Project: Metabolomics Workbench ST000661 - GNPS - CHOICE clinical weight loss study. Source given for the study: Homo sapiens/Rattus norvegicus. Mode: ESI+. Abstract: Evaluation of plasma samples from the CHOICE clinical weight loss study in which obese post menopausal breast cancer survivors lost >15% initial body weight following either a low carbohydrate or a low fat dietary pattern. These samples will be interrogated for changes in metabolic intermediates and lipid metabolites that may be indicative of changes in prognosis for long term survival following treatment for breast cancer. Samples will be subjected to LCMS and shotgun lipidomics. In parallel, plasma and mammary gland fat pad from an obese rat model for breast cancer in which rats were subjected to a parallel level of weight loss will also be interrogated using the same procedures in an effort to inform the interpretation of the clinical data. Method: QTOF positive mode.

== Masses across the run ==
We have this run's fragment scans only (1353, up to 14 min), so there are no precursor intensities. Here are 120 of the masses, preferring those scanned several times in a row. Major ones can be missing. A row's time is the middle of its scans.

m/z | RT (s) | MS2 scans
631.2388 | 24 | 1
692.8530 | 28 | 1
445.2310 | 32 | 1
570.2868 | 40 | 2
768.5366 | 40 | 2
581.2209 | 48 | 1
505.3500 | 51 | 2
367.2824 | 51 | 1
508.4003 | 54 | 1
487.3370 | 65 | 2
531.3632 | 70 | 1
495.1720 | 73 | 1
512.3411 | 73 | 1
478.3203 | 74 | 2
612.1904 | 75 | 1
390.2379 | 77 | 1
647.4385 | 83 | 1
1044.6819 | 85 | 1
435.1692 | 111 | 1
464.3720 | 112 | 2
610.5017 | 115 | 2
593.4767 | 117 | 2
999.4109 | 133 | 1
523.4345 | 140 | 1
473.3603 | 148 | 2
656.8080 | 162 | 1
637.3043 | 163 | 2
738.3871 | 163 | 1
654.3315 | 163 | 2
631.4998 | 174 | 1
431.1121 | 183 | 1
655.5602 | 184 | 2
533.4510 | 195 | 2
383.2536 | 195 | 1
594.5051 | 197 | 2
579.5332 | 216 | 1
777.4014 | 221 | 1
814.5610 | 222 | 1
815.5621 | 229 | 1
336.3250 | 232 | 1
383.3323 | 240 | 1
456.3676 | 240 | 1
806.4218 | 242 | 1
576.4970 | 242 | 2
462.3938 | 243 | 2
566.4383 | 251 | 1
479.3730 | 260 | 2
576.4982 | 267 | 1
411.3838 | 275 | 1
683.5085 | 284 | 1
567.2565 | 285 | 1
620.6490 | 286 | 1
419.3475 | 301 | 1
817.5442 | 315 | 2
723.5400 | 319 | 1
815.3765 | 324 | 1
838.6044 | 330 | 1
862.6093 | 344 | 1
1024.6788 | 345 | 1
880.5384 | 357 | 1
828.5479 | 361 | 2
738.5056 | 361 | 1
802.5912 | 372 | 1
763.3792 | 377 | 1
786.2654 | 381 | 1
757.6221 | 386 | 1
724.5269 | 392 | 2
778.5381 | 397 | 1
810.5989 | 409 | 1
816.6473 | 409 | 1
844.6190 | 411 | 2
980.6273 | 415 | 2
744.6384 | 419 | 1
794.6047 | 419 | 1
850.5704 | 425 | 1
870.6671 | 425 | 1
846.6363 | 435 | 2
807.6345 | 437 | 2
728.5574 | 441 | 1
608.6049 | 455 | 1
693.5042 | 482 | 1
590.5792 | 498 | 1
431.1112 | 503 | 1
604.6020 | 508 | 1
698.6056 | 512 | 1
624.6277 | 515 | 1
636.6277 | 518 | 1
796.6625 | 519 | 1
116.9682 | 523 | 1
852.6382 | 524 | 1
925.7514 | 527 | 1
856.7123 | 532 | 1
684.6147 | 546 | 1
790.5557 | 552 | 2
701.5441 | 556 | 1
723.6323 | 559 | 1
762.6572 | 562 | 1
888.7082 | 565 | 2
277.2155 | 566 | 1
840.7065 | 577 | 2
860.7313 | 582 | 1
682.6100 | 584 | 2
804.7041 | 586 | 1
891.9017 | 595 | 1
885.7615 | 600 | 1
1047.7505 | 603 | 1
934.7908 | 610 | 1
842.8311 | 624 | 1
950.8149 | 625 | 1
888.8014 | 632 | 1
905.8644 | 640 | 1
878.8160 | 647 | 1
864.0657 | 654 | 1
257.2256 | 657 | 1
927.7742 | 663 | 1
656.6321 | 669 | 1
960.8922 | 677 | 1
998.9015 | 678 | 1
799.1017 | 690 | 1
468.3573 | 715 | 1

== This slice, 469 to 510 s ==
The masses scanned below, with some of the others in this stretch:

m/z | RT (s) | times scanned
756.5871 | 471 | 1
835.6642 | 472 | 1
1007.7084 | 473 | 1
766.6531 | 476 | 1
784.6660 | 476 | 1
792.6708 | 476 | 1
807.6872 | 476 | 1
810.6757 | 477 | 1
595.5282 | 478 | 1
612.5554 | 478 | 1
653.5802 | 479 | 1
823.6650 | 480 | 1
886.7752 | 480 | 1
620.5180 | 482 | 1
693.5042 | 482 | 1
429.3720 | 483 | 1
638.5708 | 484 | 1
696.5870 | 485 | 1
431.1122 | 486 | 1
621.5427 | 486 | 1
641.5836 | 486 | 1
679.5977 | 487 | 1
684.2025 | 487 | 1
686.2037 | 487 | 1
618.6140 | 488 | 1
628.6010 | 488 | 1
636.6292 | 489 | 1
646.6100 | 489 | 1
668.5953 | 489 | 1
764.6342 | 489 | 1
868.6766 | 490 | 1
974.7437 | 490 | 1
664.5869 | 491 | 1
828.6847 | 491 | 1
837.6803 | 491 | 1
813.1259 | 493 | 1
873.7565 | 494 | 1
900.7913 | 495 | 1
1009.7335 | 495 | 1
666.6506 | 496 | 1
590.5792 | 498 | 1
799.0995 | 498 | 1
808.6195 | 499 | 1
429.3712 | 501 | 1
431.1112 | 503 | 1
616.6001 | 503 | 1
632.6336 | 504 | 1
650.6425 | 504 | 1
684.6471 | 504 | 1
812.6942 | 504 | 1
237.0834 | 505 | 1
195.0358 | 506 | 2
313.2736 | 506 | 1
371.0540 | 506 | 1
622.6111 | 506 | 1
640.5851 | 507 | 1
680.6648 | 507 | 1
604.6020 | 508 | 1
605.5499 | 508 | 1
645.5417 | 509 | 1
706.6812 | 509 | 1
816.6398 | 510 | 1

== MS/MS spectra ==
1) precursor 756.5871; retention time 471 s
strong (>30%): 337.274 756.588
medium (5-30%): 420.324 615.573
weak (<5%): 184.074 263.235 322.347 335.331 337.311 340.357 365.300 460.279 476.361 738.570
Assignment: Composition C43H83NO7P+; not identified further. (p = 1.00).
Peak assignments:
  m/z 184.074 C5H15NO4P+
  m/z 335.331 C23H43O+
  m/z 337.274 C21H37O3+
  m/z 420.324 C22H47NO4P+
  m/z 615.573 C41H75O3+
  m/z 756.588 C43H83NO7P+ precursor

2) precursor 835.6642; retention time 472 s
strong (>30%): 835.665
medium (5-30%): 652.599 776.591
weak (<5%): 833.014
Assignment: [M+Na]+ of SM 42:2;O2, C47H93N2O6P. (p = 0.99).
Peak assignments:
  m/z 652.599 C42H79NNaO2+
  m/z 776.591 C44H84NNaO6P+ (C3H9N lost)
  m/z 835.665 C47H93N2NaO6P+ precursor

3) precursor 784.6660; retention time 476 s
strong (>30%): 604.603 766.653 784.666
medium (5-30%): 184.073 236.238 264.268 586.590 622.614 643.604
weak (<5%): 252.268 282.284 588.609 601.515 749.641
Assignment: Likely formula C46H89NO8 ([M+H]+, ion C46H90NO8+). (p = 0.99).
Peak assignments:
  m/z 236.238 C16H30N+
  m/z 264.268 C18H34N+
  m/z 586.590 C40H76NO+
  m/z 604.603 C40H78NO2+
  m/z 622.614 C40H80NO3+
  m/z 643.604 C43H79O3+
  m/z 766.653 C46H88NO7+ (H2O lost)
  m/z 784.666 C46H90NO8+ precursor

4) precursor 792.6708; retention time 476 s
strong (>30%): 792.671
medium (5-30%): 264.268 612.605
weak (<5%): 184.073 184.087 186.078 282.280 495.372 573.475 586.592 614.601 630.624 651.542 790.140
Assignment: Composition C48H90NO7+; not identified further. (p = 1.00).
Peak assignments:
  m/z 264.268 C18H34N+
  m/z 282.280 C18H36NO+
  m/z 573.475 C33H65O7+
  m/z 586.592 C40H76NO+
  m/z 614.601 C42H78O2+•
  m/z 651.542 C39H73NO6+•
  m/z 792.671 C48H90NO7+ precursor

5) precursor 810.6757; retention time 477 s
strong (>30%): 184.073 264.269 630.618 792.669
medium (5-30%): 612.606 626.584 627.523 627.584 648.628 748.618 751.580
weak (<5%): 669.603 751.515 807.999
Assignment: Level 3: HexCer 18:1;O2/24:1 | C48H91NO8 | [M+H]+. Double-bond positions are not determined.
Peak assignments:
  m/z 264.269 C18H34N+
  m/z 627.523 C37H71O7+
  m/z 630.618 C42H80NO2+
  m/z 648.628 C42H82NO3+
  m/z 669.603 C41H81O6+
  m/z 792.669 C48H90NO7+ (H2O lost)

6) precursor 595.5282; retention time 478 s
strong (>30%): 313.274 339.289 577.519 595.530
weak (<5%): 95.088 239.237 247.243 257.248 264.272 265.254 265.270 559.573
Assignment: Ion formula probably C37H71O5+.
Peak assignments:
  m/z 313.274 C19H37O3+
  m/z 339.289 C21H39O3+
  m/z 577.519 C37H69O4+ (H2O lost)
  m/z 595.530 C37H71O5+ precursor

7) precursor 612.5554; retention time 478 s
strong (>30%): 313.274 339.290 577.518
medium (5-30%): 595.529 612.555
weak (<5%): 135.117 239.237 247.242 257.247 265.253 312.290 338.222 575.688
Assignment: diacylglycerol; DG 16:0_18:1; C37H70O5; [M+NH4]+.
Peak assignments:
  m/z 313.274 C19H37O3+
  m/z 339.290 C21H39O3+
  m/z 577.518 C37H69O4+ (H2O + NH3 lost)
  m/z 595.529 C37H71O5+ (NH3 lost)
  m/z 612.555 C37H74NO5+ precursor

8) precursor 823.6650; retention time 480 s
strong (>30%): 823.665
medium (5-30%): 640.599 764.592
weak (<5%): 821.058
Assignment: [M+Na]+ of SM 41:1;O2, C46H93N2O6P. (p = 0.93).
Peak assignments:
  m/z 640.599 C41H79NNaO2+
  m/z 764.592 C43H84NNaO6P+ (C3H9N lost)
  m/z 823.665 C46H93N2NaO6P+ precursor

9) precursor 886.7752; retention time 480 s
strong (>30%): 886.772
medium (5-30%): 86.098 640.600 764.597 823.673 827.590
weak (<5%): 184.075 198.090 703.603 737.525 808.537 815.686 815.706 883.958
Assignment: Ion formula probably C56H102NO6+. The selected precursor is its M+2 isotope peak.

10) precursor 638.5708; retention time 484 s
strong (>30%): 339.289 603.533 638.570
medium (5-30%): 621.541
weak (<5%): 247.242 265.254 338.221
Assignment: diacylglycerol; DG 18:1_18:1; C39H72O5; [M+NH4]+.
Peak assignments:
  m/z 339.289 C21H39O3+
  m/z 603.533 C39H71O4+ (H2O + NH3 lost)
  m/z 638.570 C39H76NO5+ precursor

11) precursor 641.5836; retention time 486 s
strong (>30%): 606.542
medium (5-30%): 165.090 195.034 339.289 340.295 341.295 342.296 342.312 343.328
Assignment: Composition C41H78NaO3+; not identified further. This ion alone may not settle the call.

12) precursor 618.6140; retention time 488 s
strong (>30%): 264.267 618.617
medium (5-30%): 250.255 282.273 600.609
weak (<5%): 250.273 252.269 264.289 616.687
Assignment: Level 4: C41H80NO2+.
Peak assignments:
  m/z 252.269 C17H34N+
  m/z 600.609 C41H78NO+ (H2O lost)
  m/z 618.617 C41H80NO2+ precursor

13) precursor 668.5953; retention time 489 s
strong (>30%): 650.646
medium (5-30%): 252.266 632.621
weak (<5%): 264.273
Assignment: Composition C42H79NNaO3+; not identified further. This ion alone may not settle the call.

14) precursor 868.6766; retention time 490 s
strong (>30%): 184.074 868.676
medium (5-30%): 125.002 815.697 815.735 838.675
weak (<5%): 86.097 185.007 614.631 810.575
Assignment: PC 42:3, C50H94NO8P, [M+H]+; phosphatidylcholine by its class-specific fragments. Only the total of carbons and double bonds is known.
Peak assignments:
  m/z 184.074 C5H15NO4P+
  m/z 868.676 C50H95NO8P+ precursor

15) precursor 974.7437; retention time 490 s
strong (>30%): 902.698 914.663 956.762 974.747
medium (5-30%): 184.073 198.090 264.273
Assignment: Composition C54H104NO13+; not identified further. This scan alone may not settle the call.

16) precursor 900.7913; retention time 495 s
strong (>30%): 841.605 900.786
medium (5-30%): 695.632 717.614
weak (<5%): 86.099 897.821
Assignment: Ion formula probably C57H104NO6+. The selected precursor is its M+2 isotope peak.

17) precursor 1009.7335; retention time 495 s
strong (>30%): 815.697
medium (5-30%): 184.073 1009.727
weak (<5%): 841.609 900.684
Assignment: Likely formula C60H98NO8P ([M+NH4]+, ion C60H102N2O8P+). (p = 0.74).
Peak assignments:
  m/z 184.073 C5H15NO4P+
  m/z 1009.727 C60H102N2O8P+ precursor

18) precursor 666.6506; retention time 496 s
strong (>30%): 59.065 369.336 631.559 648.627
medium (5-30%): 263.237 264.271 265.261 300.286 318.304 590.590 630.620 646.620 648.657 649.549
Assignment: Reads as inorganic or metal-containing ion. This scan alone may not settle the call. (p = 0.62)

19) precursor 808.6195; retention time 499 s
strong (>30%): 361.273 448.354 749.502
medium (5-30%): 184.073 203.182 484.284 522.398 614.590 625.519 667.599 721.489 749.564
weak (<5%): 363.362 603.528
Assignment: Composition C47H87NO7P+; not identified further. (p = 0.97).
Peak assignments:
  m/z 184.073 C5H15NO4P+
  m/z 361.273 C23H37O3+
  m/z 363.362 C25H47O+
  m/z 448.354 C24H51NO4P+
  m/z 484.284 C25H43NO6P+
  m/z 614.590 C41H76NO2+

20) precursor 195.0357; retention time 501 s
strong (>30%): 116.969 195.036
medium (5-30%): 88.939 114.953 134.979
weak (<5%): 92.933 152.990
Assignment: Reads as inorganic or metal-containing ion. (p = 0.80)

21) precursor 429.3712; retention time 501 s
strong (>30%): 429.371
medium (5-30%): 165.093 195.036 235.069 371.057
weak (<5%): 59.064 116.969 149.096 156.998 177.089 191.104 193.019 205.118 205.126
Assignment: Composition C29H49O2+; not identified further. This scan alone may not settle the call.

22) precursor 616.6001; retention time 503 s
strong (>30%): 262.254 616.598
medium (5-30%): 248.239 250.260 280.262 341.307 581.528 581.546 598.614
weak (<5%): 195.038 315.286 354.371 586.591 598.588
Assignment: Candidate ion formulas, none certain: C41H78NO2+ 0.73. If C41H78NO2+: fragment formulas: 280.262 C18H34NO+, 262.254 C18H32N+. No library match.

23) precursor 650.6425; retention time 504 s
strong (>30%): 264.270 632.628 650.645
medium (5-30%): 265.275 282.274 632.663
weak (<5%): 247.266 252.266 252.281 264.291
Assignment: Composition C42H84NO3+; not identified further. This scan alone may not settle the call.

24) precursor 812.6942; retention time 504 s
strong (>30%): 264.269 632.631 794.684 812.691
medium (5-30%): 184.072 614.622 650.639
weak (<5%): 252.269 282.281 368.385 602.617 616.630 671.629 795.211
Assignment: [M+H]+ of HexCer 18:1;O2/24:0, C48H93NO8 (rule-based lipid annotation). Double-bond positions are not determined.
Peak assignments:
  m/z 264.269 C18H34N+
  m/z 614.622 C42H80NO+
  m/z 794.684 C48H92NO7+ (H2O lost)
  m/z 812.691 C48H94NO8+ precursor

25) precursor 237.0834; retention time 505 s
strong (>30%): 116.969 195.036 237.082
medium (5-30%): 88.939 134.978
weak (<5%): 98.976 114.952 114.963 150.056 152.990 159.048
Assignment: Reads as inorganic or metal-containing ion. (p = 0.93)

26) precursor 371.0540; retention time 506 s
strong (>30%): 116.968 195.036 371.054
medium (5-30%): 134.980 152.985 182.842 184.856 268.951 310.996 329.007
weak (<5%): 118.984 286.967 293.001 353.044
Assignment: Reads as metal adduct ion. (p = 0.78)

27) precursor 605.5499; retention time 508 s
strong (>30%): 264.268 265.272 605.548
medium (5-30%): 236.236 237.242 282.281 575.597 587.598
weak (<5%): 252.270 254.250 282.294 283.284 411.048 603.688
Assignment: Ion formula probably C39H73O4+. This ion alone may not settle the call.

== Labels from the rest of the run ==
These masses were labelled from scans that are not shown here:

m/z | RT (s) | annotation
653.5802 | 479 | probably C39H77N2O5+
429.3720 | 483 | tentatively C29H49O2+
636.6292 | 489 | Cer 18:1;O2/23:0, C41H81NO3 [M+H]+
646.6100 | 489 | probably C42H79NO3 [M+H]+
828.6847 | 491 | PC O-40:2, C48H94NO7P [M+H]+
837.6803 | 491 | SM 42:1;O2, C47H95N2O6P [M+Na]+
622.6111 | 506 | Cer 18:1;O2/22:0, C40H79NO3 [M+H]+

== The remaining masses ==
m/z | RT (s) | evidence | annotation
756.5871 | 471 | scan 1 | C43H83NO7P+
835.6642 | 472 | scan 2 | SM 42:2;O2, C47H93N2O6P [M+Na]+
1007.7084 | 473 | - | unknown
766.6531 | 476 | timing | probably [M+H-H2O]+ of the molecule that gives 784.6660 (C46H89NO8)
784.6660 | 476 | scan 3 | probably C46H89NO8 [M+H]+
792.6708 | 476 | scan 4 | C48H90NO7+
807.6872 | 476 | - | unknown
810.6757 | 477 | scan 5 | HexCer 18:1;O2/24:1, C48H91NO8 [M+H]+
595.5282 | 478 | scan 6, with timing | probably [M+H]+ of the molecule that gives 612.5554 (DG 16:0_18:1)
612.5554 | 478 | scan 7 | DG 16:0_18:1, C37H70O5 [M+NH4]+
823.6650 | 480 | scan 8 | SM 41:1;O2, C46H93N2O6P [M+Na]+
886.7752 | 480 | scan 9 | perhaps an isotope peak of C56H102NO6+
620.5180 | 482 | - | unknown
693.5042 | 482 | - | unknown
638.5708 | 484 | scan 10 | DG 18:1_18:1, C39H72O5 [M+NH4]+
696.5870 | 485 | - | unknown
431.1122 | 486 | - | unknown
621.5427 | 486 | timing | probably [M+H]+ of the molecule that gives 638.5708 (DG 18:1_18:1)
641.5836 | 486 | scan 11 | probably C41H78NaO3+
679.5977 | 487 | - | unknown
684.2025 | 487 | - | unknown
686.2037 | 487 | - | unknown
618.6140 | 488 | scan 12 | C41H80NO2+
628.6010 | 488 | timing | probably [M+H-H2O]+ of the molecule that gives 646.6100 (C42H79NO3)
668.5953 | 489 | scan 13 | probably C42H79NNaO3+
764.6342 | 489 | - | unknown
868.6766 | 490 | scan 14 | PC 42:3, C50H94NO8P [M+H]+
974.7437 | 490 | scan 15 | probably C54H104NO13+
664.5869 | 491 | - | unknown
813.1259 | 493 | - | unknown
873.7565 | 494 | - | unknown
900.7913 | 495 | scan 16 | perhaps an isotope peak of C57H104NO6+
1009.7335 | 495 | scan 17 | probably C60H98NO8P [M+NH4]+
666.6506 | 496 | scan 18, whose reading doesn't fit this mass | unknown
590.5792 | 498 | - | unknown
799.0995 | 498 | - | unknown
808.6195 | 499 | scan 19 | C47H87NO7P+
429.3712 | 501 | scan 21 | probably C29H49O2+
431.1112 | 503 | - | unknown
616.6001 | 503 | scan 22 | unknown
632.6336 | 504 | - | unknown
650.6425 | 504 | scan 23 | probably C42H84NO3+
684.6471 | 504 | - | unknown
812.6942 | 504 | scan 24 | HexCer 18:1;O2/24:0, C48H93NO8 [M+H]+
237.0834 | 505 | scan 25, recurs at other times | probably an inorganic or metal-containing ion (perhaps background, or a peak's tail)
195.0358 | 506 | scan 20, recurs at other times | probably an inorganic or metal-containing ion (perhaps background, or a peak's tail)
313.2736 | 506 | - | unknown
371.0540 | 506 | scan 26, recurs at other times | probably a metal adduct ion (perhaps background, or a peak's tail)
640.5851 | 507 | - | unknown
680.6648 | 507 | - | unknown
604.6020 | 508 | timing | probably [M+H-H2O]+ of the molecule that gives 622.6111 (Cer 18:1;O2/22:0)
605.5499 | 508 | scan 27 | tentatively C39H73O4+
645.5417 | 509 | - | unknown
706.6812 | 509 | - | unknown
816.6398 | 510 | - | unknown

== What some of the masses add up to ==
- At 476 s, 2 masses probably come from one molecule, C46H89NO8: 784.6660 [M+H]+ and 766.6531 [M+H-H2O]+.
- At 478 s, 2 masses probably come from one molecule, DG 16:0_18:1 (C37H70O5): 612.5554 [M+NH4]+ and 595.5282 [M+H]+.
- At 484 s, 2 masses probably come from one molecule, DG 18:1_18:1 (C39H72O5): 638.5708 [M+NH4]+ and 621.5427 [M+H]+.
- At 489 s, 2 masses probably come from one molecule, C42H79NO3: 646.6100 [M+H]+ and 628.6010 [M+H-H2O]+.
- At 506 s, 2 masses probably come from one molecule, Cer 18:1;O2/22:0 (C40H79NO3): 622.6111 [M+H]+ and 604.6020 [M+H-H2O]+.